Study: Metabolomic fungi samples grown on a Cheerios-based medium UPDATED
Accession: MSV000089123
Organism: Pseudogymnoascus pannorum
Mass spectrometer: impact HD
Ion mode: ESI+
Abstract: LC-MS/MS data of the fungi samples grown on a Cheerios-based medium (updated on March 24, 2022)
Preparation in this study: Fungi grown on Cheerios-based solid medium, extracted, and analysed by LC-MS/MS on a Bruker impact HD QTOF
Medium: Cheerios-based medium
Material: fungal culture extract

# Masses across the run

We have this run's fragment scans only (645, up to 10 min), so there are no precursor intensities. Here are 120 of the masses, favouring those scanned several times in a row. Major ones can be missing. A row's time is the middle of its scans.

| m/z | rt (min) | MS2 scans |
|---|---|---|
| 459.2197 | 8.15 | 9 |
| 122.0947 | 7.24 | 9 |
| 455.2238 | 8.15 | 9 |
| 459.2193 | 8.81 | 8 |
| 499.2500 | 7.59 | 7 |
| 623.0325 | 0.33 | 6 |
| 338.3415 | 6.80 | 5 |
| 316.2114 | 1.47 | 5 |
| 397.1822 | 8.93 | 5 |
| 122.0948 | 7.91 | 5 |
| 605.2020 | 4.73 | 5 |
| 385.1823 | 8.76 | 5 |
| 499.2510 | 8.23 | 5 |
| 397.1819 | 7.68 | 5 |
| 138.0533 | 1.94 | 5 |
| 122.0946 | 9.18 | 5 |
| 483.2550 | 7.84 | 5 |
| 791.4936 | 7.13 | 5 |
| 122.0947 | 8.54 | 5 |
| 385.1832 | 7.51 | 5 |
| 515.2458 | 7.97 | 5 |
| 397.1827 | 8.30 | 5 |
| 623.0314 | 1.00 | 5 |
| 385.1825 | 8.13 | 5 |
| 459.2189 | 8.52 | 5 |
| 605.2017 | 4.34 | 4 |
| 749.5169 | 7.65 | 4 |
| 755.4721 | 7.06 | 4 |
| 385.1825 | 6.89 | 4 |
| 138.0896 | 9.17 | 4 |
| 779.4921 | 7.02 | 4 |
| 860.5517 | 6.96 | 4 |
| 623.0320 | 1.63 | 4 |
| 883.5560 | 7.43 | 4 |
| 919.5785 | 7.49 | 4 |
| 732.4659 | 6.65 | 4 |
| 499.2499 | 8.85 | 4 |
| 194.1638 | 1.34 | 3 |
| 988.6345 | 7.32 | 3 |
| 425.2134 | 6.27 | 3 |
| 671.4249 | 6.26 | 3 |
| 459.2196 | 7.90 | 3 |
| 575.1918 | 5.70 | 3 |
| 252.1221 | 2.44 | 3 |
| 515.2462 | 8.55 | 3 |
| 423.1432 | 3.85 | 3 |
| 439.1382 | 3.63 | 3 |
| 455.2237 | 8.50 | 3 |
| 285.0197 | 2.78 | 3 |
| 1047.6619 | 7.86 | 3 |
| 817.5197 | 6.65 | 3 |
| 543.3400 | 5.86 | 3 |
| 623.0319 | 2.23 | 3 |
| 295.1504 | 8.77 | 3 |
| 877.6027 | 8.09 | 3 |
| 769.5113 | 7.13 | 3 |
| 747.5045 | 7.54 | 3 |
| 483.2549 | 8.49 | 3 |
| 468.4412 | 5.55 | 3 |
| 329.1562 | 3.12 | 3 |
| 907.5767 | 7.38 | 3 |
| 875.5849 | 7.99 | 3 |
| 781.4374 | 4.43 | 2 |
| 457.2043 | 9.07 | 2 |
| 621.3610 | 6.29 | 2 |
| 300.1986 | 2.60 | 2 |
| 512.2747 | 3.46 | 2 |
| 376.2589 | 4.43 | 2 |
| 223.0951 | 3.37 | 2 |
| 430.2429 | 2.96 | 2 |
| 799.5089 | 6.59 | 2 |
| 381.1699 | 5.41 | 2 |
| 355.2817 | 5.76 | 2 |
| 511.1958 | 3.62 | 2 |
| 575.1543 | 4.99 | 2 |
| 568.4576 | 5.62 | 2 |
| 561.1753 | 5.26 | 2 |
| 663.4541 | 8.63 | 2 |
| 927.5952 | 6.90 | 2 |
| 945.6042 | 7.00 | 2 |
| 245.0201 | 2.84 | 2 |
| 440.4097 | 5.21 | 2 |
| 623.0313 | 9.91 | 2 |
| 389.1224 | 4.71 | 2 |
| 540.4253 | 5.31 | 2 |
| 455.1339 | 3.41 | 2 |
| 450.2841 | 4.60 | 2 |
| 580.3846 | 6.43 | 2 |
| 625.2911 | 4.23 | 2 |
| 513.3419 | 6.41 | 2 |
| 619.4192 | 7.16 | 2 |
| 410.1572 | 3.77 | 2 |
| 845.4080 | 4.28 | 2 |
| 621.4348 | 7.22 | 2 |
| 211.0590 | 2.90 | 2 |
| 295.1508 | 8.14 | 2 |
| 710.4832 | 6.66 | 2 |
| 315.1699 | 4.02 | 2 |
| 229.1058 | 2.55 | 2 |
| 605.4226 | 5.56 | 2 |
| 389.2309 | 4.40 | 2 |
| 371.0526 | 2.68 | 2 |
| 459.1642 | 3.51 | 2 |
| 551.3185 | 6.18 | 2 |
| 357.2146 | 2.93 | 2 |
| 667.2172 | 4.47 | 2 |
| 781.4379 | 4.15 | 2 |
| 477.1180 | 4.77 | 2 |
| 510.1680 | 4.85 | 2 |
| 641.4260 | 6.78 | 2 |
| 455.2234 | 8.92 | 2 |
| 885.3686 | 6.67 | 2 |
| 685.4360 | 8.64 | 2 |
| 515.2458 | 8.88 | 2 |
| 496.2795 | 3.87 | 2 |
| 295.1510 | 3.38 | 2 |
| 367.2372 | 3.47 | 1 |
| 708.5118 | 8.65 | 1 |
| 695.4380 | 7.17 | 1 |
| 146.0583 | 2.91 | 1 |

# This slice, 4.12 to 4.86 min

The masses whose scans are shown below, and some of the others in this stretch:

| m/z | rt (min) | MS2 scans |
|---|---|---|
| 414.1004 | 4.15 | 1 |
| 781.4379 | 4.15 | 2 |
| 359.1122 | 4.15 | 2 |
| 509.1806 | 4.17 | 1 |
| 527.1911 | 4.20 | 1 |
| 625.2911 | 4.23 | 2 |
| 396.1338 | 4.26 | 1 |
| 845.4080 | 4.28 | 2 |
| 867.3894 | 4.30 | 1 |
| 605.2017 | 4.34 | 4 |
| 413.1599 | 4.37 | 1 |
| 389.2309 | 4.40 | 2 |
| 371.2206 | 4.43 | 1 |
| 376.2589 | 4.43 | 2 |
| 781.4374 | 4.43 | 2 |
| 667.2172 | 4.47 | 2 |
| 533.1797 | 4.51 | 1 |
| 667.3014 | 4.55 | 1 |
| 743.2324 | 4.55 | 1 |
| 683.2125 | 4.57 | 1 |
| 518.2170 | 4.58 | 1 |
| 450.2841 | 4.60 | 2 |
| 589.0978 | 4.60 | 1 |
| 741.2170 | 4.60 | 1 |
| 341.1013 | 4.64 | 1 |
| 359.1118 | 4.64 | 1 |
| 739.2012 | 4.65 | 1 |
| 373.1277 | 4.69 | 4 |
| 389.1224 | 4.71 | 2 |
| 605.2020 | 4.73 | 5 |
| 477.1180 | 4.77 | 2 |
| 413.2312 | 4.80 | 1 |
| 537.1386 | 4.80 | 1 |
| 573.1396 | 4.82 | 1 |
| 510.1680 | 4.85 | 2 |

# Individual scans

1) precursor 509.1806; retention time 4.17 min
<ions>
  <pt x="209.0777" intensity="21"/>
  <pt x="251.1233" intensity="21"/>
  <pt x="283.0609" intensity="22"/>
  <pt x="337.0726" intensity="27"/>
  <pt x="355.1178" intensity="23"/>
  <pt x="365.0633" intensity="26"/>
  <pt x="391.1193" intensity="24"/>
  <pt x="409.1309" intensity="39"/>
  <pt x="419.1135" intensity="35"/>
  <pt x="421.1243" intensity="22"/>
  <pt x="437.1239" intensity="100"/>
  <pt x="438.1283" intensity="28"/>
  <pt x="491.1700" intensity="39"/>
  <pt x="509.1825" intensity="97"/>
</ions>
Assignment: Formula candidates: C24H30N4NaO5S+, score 0.09.

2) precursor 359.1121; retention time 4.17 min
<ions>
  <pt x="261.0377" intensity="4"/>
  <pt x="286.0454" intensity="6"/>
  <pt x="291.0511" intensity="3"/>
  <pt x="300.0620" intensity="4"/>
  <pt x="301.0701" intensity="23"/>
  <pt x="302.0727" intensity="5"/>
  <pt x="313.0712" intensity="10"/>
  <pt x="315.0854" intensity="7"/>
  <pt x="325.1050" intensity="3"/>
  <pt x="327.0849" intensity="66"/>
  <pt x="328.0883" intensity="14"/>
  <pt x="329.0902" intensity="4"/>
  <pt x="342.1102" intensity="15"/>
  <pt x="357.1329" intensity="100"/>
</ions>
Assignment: Ion C19H19O7+, likely [M+H]+ of C19H18O7; structure open.

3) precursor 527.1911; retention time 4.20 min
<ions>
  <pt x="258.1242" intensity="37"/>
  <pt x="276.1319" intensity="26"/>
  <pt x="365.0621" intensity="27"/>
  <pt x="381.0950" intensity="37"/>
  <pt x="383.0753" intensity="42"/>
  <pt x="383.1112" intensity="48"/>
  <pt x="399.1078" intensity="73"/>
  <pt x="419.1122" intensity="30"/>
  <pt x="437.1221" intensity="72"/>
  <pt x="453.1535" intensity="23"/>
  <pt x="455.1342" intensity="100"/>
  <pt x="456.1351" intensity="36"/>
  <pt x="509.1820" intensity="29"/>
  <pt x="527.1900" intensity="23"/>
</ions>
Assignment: Best ion formula, uncertain: C28H31O10+. This scan alone may not settle the call.
Assigned peaks:
- 258.1242 = C16H18O3+•
- 276.1319 = C16H20O4+•
- 365.0621 = C20H13O7+ (C8H18O3 lost)
- 381.0950 = C21H17O7+ (C7H14O3 lost)
- 383.0753 = C20H15O8+ (C8H16O2 lost)
- 383.1112 = C21H19O7+ (C7H12O3 lost)
- 437.1221 = C24H21O8+ (C4H10O2 lost)
- 453.1535 = C25H25O8+ (C3H6O2 lost)
- 527.1900 = precursor

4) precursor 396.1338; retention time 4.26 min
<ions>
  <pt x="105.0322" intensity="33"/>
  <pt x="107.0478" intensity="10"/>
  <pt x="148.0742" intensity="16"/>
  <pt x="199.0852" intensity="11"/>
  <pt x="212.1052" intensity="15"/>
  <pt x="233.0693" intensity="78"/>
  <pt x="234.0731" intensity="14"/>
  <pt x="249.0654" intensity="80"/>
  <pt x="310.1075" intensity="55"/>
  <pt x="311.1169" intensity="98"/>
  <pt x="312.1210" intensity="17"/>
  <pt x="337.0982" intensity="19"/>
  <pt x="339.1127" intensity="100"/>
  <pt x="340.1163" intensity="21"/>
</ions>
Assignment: Level 2: 6'-methyl-3-phenylspiro[oxirane-2,7'-quinazolino[3,2-a][1,4]benzodiazepine]-5',13'-dione | C24H17N3O3 | [M+H]+ | CN1C(=O)c2ccccc2-n2c(nc3ccccc3c2=O)C12OC2c1ccccc1.
Assigned peaks:
- 105.0322 = C7H5O+ benzoyl
- 107.0478 = C7H7O+
- 148.0742 = C9H10NO+
- 233.0693 = C15H9N2O+ (C9H9NO2 lost)
- 249.0654 = C15H9N2O2+ (C9H9NO lost)
- 310.1075 = C21H14N2O+•
- 311.1169 = C21H15N2O+ (C3H3NO2 lost)

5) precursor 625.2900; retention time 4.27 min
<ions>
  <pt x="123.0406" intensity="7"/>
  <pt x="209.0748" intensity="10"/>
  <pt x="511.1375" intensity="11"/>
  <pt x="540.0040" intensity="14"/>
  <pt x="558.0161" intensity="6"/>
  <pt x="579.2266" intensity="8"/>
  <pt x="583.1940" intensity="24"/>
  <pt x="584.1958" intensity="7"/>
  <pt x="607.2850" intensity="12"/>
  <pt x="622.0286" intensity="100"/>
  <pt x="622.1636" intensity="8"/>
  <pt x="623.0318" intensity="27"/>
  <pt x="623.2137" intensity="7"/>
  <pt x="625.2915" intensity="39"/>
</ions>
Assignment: Best ion formula, uncertain: C29H42N6NaO8+. The call may need more than this one scan. Some main peaks are unassigned, so the spectrum may be mixed.

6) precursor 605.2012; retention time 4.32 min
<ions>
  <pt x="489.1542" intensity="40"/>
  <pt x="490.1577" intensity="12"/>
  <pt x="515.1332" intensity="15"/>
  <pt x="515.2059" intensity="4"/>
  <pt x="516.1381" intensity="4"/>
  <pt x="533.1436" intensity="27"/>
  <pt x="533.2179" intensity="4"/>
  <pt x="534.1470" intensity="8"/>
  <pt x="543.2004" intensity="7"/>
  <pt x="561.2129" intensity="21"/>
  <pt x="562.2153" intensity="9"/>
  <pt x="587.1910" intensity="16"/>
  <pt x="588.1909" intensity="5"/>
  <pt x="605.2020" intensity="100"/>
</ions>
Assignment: Formula candidates: C31H30FN4O8+, score 0.20; C28H31F2N4O9+, score 0.20.

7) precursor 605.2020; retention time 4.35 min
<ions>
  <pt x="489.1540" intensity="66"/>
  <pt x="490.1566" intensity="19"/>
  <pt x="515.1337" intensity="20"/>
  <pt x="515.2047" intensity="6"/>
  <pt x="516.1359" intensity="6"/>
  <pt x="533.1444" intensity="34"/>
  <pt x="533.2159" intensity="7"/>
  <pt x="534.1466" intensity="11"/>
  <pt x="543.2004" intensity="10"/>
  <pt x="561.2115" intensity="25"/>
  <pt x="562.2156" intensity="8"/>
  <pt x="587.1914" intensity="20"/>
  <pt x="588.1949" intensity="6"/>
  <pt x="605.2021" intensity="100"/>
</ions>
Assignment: Formula candidates: C34H29N4O7+, score 0.08. Mass differences fit CO2 to 561.2115.

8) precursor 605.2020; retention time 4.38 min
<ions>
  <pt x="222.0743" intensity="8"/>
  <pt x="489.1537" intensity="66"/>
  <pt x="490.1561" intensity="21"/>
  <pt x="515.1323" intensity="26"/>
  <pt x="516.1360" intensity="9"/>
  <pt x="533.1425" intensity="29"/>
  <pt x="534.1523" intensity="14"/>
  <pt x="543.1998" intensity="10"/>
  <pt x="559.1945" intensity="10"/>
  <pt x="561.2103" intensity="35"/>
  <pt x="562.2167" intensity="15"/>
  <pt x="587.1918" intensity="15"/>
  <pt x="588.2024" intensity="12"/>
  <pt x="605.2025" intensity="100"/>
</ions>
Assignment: Mass differences fit CO2 to 561.2103, CH2O2 to 559.1945.

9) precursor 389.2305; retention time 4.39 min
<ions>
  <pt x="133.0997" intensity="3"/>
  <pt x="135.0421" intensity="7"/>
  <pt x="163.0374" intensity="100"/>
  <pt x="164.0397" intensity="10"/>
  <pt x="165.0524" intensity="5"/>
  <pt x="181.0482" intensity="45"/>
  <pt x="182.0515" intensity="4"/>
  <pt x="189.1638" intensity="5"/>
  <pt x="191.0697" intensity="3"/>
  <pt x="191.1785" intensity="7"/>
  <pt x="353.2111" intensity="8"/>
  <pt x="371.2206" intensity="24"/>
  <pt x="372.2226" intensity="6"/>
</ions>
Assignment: [M+H]+ of C23H32O5; a weak lead is Mer-NF5003E, CC1CCC2C(C)(C)C(O)CCC2(C)C12Cc1c(O)cc(CO)c(C=O)c1O2 or something close to it.
Assigned peaks:
- 135.0421 = C8H7O2+
- 163.0374 = C9H7O3+
- 165.0524 = C9H9O3+
- 181.0482 = C9H9O4+
- 191.1785 = C14H23+ (C9H10O5 lost)
- 371.2206 = C23H31O4+ (H2O lost)
Chance of each structure for C23H32O5 [M+H]+:
- Mer-NF5003E, CC1CCC2C(C)(C)C(O)CCC2(C)C12Cc1c(O)cc(CO)c(C=O)c1O2 (36%)
- Myrothecisin D, CC1CCC2C(=CCC(O)C2(C)C)C1(C)Cc1c(O)cc(CO)c(C=O)c1O (19%)
- CC1CCC2C(C)(C)C(O)CCC2(C)C12Cc1c(cc(CO)c(C=O)c1O)O2 (13%)
- none of these (32%)

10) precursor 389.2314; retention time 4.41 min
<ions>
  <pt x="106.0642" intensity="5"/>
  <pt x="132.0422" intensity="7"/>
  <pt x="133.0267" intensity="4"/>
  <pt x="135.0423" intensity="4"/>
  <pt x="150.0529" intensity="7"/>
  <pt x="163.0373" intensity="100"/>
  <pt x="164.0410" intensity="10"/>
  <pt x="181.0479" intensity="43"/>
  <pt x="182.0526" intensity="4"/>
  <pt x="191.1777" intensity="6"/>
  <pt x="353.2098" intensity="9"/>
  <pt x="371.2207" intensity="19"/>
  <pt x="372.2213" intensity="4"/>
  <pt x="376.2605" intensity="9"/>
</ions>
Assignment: [M+H]+ of C23H32O5; a weak lead is Mer-NF5003E, CC1CCC2C(C)(C)C(O)CCC2(C)C12Cc1c(O)cc(CO)c(C=O)c1O2 or something close to it.
Assigned peaks:
- 133.0267 = C8H5O2+
- 163.0373 = C9H7O3+
- 181.0479 = C9H9O4+
- 191.1777 = C14H23+ (C9H10O5 lost)
- 353.2098 = C23H29O3+ (2 H2O lost)
- 371.2207 = C23H31O4+ (H2O lost)
Chance of each structure for C23H32O5 [M+H]+:
- Mer-NF5003E, CC1CCC2C(C)(C)C(O)CCC2(C)C12Cc1c(O)cc(CO)c(C=O)c1O2 (35%)
- Myrothecisin D, CC1CCC2C(=CCC(O)C2(C)C)C1(C)Cc1c(O)cc(CO)c(C=O)c1O (19%)
- CC1CCC2C(C)(C)C(O)CCC2(C)C12Cc1c(cc(CO)c(C=O)c1O)O2 (13%)
- none of these (33%)

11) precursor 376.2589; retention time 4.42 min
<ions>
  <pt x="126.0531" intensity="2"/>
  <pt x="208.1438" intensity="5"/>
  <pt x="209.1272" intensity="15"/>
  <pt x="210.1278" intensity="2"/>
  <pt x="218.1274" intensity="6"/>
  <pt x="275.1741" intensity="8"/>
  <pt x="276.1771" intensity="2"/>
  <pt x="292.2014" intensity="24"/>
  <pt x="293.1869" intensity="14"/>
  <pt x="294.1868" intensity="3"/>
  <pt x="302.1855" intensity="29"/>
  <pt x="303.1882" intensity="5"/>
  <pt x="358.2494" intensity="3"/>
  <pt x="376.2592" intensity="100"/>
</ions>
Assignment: [M+H]+ of C21H33N3O3, probably CC(C)(C)C(=O)Nc1cc(NC(=O)C(C)(C)C)cc(NC(=O)C(C)(C)C)c1. Likely class: Benzene and substituted derivatives.
Assigned peaks:
- 126.0531 = C6H8NO2+
- 209.1272 = C11H17N2O2+ (C10H17NO lost)
- 218.1274 = C12H16N3O+ (C9H18O2 lost)
- 275.1741 = C16H23N2O2+ (C5H11NO lost)
- 376.2592 = precursor
Chance of each structure for C21H33N3O3 [M+H]+:
- CC(C)(C)C(=O)Nc1cc(NC(=O)C(C)(C)C)cc(NC(=O)C(C)(C)C)c1 (71%)
- none of these (29%)

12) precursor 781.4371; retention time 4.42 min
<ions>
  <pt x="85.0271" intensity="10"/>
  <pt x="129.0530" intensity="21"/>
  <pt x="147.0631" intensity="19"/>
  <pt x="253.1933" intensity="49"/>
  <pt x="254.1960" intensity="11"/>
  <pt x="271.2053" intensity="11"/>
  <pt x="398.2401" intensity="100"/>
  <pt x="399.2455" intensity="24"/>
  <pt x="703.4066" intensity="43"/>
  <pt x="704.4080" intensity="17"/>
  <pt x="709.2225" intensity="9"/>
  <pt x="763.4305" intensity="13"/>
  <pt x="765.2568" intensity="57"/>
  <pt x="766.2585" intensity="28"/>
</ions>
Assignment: Ion C41H65O14+, likely [M+H]+ of C41H64O14; structure open. This scan alone may not settle the call.
Assigned peaks:
- 85.0271 = C4H5O2+
- 129.0530 = C6H9O3+
- 147.0631 = C6H11O4+
- 253.1933 = C19H25+
- 398.2401 = C25H34O4+•

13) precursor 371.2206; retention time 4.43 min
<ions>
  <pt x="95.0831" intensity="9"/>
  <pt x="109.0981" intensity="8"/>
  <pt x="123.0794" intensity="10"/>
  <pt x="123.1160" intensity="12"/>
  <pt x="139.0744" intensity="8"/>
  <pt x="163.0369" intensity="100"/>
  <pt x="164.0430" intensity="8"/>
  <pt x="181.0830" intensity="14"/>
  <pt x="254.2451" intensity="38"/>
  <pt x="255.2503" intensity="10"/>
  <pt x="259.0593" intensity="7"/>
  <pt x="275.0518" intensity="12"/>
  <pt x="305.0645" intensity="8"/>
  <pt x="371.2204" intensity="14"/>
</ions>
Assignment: Comes out with scan 9, and the two masses fit one molecule, C23H32O5, as [M+H]+ there and [M+H-H2O]+ here. The ion is then C23H31O4+.
Assigned peaks:
- 123.0794 = C8H11O+
- 123.1160 = C9H15+
- 139.0744 = C8H11O2+
- 163.0369 = C9H7O3+
- 181.0830 = C10H13O3+ (C13H18O lost)
- 371.2204 = precursor

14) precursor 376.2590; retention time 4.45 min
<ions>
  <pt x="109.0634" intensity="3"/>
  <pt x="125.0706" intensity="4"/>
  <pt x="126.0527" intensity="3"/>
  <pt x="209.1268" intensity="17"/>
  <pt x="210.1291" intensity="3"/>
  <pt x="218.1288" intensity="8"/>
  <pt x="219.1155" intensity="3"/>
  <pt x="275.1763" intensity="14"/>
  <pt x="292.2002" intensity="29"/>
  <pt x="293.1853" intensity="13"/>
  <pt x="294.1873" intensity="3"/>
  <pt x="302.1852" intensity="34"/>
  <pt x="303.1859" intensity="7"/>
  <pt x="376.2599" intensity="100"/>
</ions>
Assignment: Formula candidates: C21H34N3O3+, score 0.63; C19H39NO4P+, score 0.37. If right, neutral C21H33N3O3, [M+H]+. Assuming C21H34N3O3+: fragments: 292.2002 C16H26N3O2+, 209.1268 C11H17N2O2+, 126.0527 C6H8NO2+, 125.0706 C6H9N2O+, 109.0634 C7H9O+.

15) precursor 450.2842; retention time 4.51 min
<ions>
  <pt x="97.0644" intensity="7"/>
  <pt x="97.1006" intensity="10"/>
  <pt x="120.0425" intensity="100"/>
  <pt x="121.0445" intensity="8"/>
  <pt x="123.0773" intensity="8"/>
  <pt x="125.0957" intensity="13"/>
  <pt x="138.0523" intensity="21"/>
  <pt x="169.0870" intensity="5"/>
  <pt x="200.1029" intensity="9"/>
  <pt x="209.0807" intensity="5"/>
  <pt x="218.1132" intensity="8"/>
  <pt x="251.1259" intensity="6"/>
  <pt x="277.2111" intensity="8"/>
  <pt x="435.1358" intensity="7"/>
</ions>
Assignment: Best ion formula, uncertain: C25H40NO6+.
Assigned peaks:
- 97.0644 = C6H9O+
- 97.1006 = C7H13+
- 120.0425 = C7H6NO+
- 125.0957 = C8H13O+
- 251.1259 = C14H19O4+ (C11H21NO2 lost)

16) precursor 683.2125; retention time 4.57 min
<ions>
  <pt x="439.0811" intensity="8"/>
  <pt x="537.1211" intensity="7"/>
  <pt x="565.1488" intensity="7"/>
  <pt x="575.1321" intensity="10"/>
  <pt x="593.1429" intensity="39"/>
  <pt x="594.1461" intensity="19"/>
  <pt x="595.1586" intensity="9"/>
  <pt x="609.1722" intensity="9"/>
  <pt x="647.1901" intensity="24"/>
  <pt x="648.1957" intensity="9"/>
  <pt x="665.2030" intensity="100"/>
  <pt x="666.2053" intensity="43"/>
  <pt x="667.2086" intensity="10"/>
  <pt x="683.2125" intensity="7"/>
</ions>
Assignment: Formula candidates: C29H40NaO17+, score 0.44. Mass differences fit 2 H2O to 647.1901.

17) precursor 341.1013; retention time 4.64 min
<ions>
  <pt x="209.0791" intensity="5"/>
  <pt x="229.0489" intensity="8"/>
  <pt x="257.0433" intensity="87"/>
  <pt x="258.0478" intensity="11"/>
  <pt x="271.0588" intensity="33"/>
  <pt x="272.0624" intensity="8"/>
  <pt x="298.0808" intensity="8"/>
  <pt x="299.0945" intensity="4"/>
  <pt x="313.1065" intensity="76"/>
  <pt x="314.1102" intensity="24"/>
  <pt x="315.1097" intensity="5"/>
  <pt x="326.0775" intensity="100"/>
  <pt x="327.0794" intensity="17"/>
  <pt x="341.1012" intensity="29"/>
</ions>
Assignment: Ion formula C19H17O6+; adduct and structure open.
Assigned peaks:
- 209.0791 = C11H13O4+ (C8H4O2 lost)
- 229.0489 = C13H9O4+ (C6H8O2 lost)
- 257.0433 = C14H9O5+ (C5H8O lost)
- 271.0588 = C15H11O5+ (C4H6O lost)
- 313.1065 = C18H17O5+ (CO lost)
- 326.0775 = C18H14O6+•
- 341.1012 = precursor

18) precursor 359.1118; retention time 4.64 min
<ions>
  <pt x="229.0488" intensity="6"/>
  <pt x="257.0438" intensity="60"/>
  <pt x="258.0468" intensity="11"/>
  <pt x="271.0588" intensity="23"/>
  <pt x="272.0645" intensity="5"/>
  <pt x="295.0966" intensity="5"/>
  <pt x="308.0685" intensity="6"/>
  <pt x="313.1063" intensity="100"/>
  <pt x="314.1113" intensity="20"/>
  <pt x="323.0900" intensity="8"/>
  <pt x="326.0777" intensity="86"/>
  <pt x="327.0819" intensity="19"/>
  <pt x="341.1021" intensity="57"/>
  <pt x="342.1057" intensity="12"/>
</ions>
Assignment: Ion C19H19O7+, likely [M+H]+ of C19H18O7; structure open.
Assigned peaks:
- 229.0488 = C13H9O4+ (C6H10O3 lost)
- 257.0438 = C14H9O5+ (C5H10O2 lost)
- 271.0588 = C15H11O5+ (C4H8O2 lost)
- 313.1063 = C18H17O5+ (CH2O2 lost)
- 323.0900 = C19H15O5+ (2 H2O lost)
- 326.0777 = C18H14O6+•

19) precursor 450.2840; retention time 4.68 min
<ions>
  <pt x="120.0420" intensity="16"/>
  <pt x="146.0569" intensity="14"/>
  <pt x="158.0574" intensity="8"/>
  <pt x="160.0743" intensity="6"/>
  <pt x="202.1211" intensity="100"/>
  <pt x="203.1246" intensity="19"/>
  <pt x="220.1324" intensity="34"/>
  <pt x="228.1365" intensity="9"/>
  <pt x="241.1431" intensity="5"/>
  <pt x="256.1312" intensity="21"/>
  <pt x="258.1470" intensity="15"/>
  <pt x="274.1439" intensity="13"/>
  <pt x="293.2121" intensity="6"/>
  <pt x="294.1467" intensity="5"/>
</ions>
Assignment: Best ion formula, uncertain: C25H40NO6+.
Assigned peaks:
- 160.0743 = C10H10NO+
- 202.1211 = C13H16NO+
- 220.1324 = C13H18NO2+
- 228.1365 = C15H18NO+
- 258.1470 = C16H20NO2+ (C9H20O4 lost)

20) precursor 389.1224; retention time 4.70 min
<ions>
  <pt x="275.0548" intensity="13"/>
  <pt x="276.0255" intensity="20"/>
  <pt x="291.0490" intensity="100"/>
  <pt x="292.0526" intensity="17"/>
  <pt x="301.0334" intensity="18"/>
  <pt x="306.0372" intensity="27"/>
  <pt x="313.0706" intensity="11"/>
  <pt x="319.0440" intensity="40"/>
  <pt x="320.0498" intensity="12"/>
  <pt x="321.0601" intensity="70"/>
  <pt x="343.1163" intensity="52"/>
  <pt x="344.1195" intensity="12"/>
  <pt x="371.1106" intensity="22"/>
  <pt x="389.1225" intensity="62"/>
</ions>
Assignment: Ion C20H21O8+, likely [M+H]+ of C20H20O8; structure open.
Assigned peaks:
- 276.0255 = C13H8O7+•
- 291.0490 = C14H11O7+ (C6H10O lost)
- 301.0334 = C15H9O7+ (C5H12O lost)
- 319.0440 = C15H11O8+ (C5H10 lost)
- 343.1163 = C19H19O6+ (CH2O2 lost)
- 371.1106 = C20H19O7+ (H2O lost)
- 389.1225 = precursor

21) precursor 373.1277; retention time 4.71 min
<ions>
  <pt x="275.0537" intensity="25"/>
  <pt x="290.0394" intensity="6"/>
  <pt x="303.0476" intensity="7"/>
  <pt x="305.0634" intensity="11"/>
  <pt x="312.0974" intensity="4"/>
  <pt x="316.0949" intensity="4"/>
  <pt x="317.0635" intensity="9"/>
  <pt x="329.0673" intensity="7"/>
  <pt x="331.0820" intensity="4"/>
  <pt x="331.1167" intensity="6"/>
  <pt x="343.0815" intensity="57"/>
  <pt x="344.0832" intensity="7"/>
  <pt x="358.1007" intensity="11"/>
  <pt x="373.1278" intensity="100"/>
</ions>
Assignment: Ion C20H21O7+, likely [M+H]+ of C20H20O7; structure open.
Assigned peaks:
- 275.0537 = C14H11O6+ (C6H10O lost)
- 290.0394 = C14H10O7+•
- 303.0476 = C15H11O7+ (C5H10 lost)
- 305.0634 = C15H13O7+ (C5H8 lost)
- 317.0635 = C16H13O7+ (C4H8 lost)
- 331.1167 = C18H19O6+ (C2H2O lost)
- 358.1007 = C19H18O7+•
- 373.1278 = precursor

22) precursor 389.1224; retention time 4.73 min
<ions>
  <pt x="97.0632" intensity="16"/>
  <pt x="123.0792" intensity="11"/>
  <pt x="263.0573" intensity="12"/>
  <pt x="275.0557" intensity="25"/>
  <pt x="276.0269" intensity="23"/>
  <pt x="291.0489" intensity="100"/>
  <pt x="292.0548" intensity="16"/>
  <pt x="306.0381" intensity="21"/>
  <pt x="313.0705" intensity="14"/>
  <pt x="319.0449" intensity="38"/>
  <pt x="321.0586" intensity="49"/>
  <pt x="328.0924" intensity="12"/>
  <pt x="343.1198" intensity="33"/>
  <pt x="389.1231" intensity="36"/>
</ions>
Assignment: Best ion formula, uncertain: C20H21O8+. This scan alone may not settle the call.

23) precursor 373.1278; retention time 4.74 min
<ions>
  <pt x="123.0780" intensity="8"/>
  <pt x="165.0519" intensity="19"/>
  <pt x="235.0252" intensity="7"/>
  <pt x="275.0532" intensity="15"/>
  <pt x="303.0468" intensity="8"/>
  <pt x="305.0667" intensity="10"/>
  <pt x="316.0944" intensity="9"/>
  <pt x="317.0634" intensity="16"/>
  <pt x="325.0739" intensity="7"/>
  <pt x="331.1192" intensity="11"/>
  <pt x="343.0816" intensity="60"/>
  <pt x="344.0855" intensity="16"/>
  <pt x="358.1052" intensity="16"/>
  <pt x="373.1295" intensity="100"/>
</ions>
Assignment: Formula candidates: C21H17N4O3+, score 0.38. Mass differences fit C4H8 to 317.0634.

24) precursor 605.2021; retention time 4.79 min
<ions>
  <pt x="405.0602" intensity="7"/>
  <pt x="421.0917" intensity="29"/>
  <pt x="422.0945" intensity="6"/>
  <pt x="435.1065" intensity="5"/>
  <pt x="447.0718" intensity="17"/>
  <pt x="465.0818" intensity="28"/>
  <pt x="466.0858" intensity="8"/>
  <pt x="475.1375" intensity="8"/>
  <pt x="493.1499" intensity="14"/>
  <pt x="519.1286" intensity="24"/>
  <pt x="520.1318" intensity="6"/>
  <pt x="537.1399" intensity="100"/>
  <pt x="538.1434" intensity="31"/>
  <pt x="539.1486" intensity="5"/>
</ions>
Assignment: Formula candidates: C34H29N4O7+, score 0.10. Mass differences fit C5H8 to 537.1399.

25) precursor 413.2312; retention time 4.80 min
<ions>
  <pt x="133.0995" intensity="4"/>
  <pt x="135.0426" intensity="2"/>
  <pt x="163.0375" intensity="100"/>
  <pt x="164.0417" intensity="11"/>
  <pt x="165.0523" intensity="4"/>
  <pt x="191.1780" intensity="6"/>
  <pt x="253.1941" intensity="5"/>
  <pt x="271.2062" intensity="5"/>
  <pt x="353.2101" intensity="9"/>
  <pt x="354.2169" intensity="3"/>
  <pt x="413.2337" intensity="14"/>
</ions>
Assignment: [M+H-H2O]+ of C25H34O6; a weak lead is Stachybotrysin B, CC(=O)OC1CCC2(C)C(CCC(C)C23Cc2c(O)cc(CO)c(C=O)c2O3)C1(C)C or something close to it.
Assigned peaks:
- 163.0375 = C9H7O3+
- 191.1780 = C14H23+
- 253.1941 = C19H25+ (C6H8O5 lost)
- 353.2101 = C23H29O3+ (C2H4O2 lost)
Chance of each structure for C25H34O6 [M+H-H2O]+:
- Stachybotrysin B, CC(=O)OC1CCC2(C)C(CCC(C)C23Cc2c(O)cc(CO)c(C=O)c2O3)C1(C)C (6%)
- Myrothecisin C, CC(=O)OC1CC=C2C(CCC(C)C2(C)Cc2c(O)cc(CO)c(C=O)c2O)C1(C)C (5%)
- none of these (89%)

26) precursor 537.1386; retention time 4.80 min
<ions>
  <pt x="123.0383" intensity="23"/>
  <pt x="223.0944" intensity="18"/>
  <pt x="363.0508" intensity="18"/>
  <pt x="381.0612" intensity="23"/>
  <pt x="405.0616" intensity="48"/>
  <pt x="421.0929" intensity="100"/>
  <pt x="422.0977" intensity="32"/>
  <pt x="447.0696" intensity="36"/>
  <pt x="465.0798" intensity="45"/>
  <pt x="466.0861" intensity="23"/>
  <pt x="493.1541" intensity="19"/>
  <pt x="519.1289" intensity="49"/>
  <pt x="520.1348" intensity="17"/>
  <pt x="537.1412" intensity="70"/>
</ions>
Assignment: Formula candidates: C26H22FN4O8+, score 0.20.

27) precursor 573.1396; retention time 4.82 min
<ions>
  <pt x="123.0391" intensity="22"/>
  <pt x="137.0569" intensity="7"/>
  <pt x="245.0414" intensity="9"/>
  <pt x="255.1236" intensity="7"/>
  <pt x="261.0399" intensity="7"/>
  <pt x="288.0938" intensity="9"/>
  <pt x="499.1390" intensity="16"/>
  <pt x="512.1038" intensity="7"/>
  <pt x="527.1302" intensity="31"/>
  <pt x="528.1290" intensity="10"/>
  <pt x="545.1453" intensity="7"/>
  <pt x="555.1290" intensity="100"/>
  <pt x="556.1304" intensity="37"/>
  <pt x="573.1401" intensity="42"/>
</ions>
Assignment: Formula only (level 4): C19H19F3N10O8, [M+H]+.
Assigned peaks:
- 512.1038 = C17H16F2N9O8+ (C2H4FN lost)
- 527.1302 = C18H18F3N10O6+ (CH2O2 lost)
- 545.1453 = C18H20F3N10O7+ (CO lost)
- 555.1290 = C19H18F3N10O7+ (H2O lost)
- 573.1401 = precursor

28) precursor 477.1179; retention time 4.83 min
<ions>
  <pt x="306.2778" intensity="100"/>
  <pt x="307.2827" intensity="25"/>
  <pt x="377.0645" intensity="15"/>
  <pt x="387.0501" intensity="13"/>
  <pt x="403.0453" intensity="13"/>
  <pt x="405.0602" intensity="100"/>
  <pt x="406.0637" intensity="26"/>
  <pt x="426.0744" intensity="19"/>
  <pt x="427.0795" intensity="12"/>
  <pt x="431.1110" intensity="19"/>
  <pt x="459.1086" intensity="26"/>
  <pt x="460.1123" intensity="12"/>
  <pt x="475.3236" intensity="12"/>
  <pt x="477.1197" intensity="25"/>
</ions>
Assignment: Mass differences fit CH2O2 to 431.1110.

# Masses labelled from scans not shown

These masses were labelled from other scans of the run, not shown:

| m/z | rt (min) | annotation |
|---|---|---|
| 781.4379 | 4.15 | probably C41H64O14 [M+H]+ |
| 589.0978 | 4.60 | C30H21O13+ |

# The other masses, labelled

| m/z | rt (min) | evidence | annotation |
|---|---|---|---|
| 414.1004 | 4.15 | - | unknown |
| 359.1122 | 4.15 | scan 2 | probably C19H18O7 [M+H]+ |
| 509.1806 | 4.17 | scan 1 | unknown |
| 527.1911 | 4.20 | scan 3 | tentatively C28H31O10+ |
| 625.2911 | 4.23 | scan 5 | tentatively C29H42N6NaO8+ (the spectrum may be mixed) |
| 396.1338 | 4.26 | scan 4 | putatively 6'-methyl-3-phenylspiro[oxirane-2,7'-quinazolino[3,2-a][1,4]benzodiazepine]-5',13'-dione, C24H17N3O3 [M+H]+ |
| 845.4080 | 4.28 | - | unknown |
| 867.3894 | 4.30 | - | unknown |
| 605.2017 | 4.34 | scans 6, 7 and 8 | unknown |
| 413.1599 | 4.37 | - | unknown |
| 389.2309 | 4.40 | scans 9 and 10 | tentatively Mer-NF5003E or an isomer, C23H32O5 [M+H]+ |
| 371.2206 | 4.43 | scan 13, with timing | probably [M+H-H2O]+ of the molecule that gives 389.2309 (tentatively Mer-NF5003E or an isomer) |
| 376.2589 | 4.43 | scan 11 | likely CC(C)(C)C(=O)Nc1cc(NC(=O)C(C)(C)C)cc(NC(=O)C(C)(C)C)c1, C21H33N3O3 [M+H]+, usually a lab contaminant |
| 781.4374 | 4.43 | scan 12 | probably C41H64O14 [M+H]+ |
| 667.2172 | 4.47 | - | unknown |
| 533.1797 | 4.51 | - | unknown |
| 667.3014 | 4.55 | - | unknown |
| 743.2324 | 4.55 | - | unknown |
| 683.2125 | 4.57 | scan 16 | unknown |
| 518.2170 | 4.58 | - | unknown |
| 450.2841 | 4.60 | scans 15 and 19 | tentatively C25H40NO6+ |
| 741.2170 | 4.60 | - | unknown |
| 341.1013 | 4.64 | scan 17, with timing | probably [M+H-H2O]+ of the molecule that gives 359.1118 (C19H18O7) |
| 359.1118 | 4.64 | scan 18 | probably C19H18O7 [M+H]+ |
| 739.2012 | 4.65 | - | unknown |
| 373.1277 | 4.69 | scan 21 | probably C20H20O7 [M+H]+ |
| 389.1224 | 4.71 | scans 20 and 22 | probably C20H20O8 [M+H]+ |
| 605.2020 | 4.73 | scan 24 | unknown |
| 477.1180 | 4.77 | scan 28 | unknown |
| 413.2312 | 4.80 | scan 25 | tentatively Stachybotrysin B or an isomer, C25H34O6 [M+H-H2O]+ |
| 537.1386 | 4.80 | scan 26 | unknown |
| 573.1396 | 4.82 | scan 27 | probably C19H19F3N10O8 [M+H]+ |
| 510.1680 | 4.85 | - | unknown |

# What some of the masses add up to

- At 4.40 min, 2 masses probably come from one molecule, tentatively Mer-NF5003E or an isomer (C23H32O5): 389.2309 [M+H]+ and 371.2206 [M+H-H2O]+.
- At 4.64 min, 2 masses probably come from one molecule, C19H18O7: 359.1118 [M+H]+ and 341.1013 [M+H-H2O]+.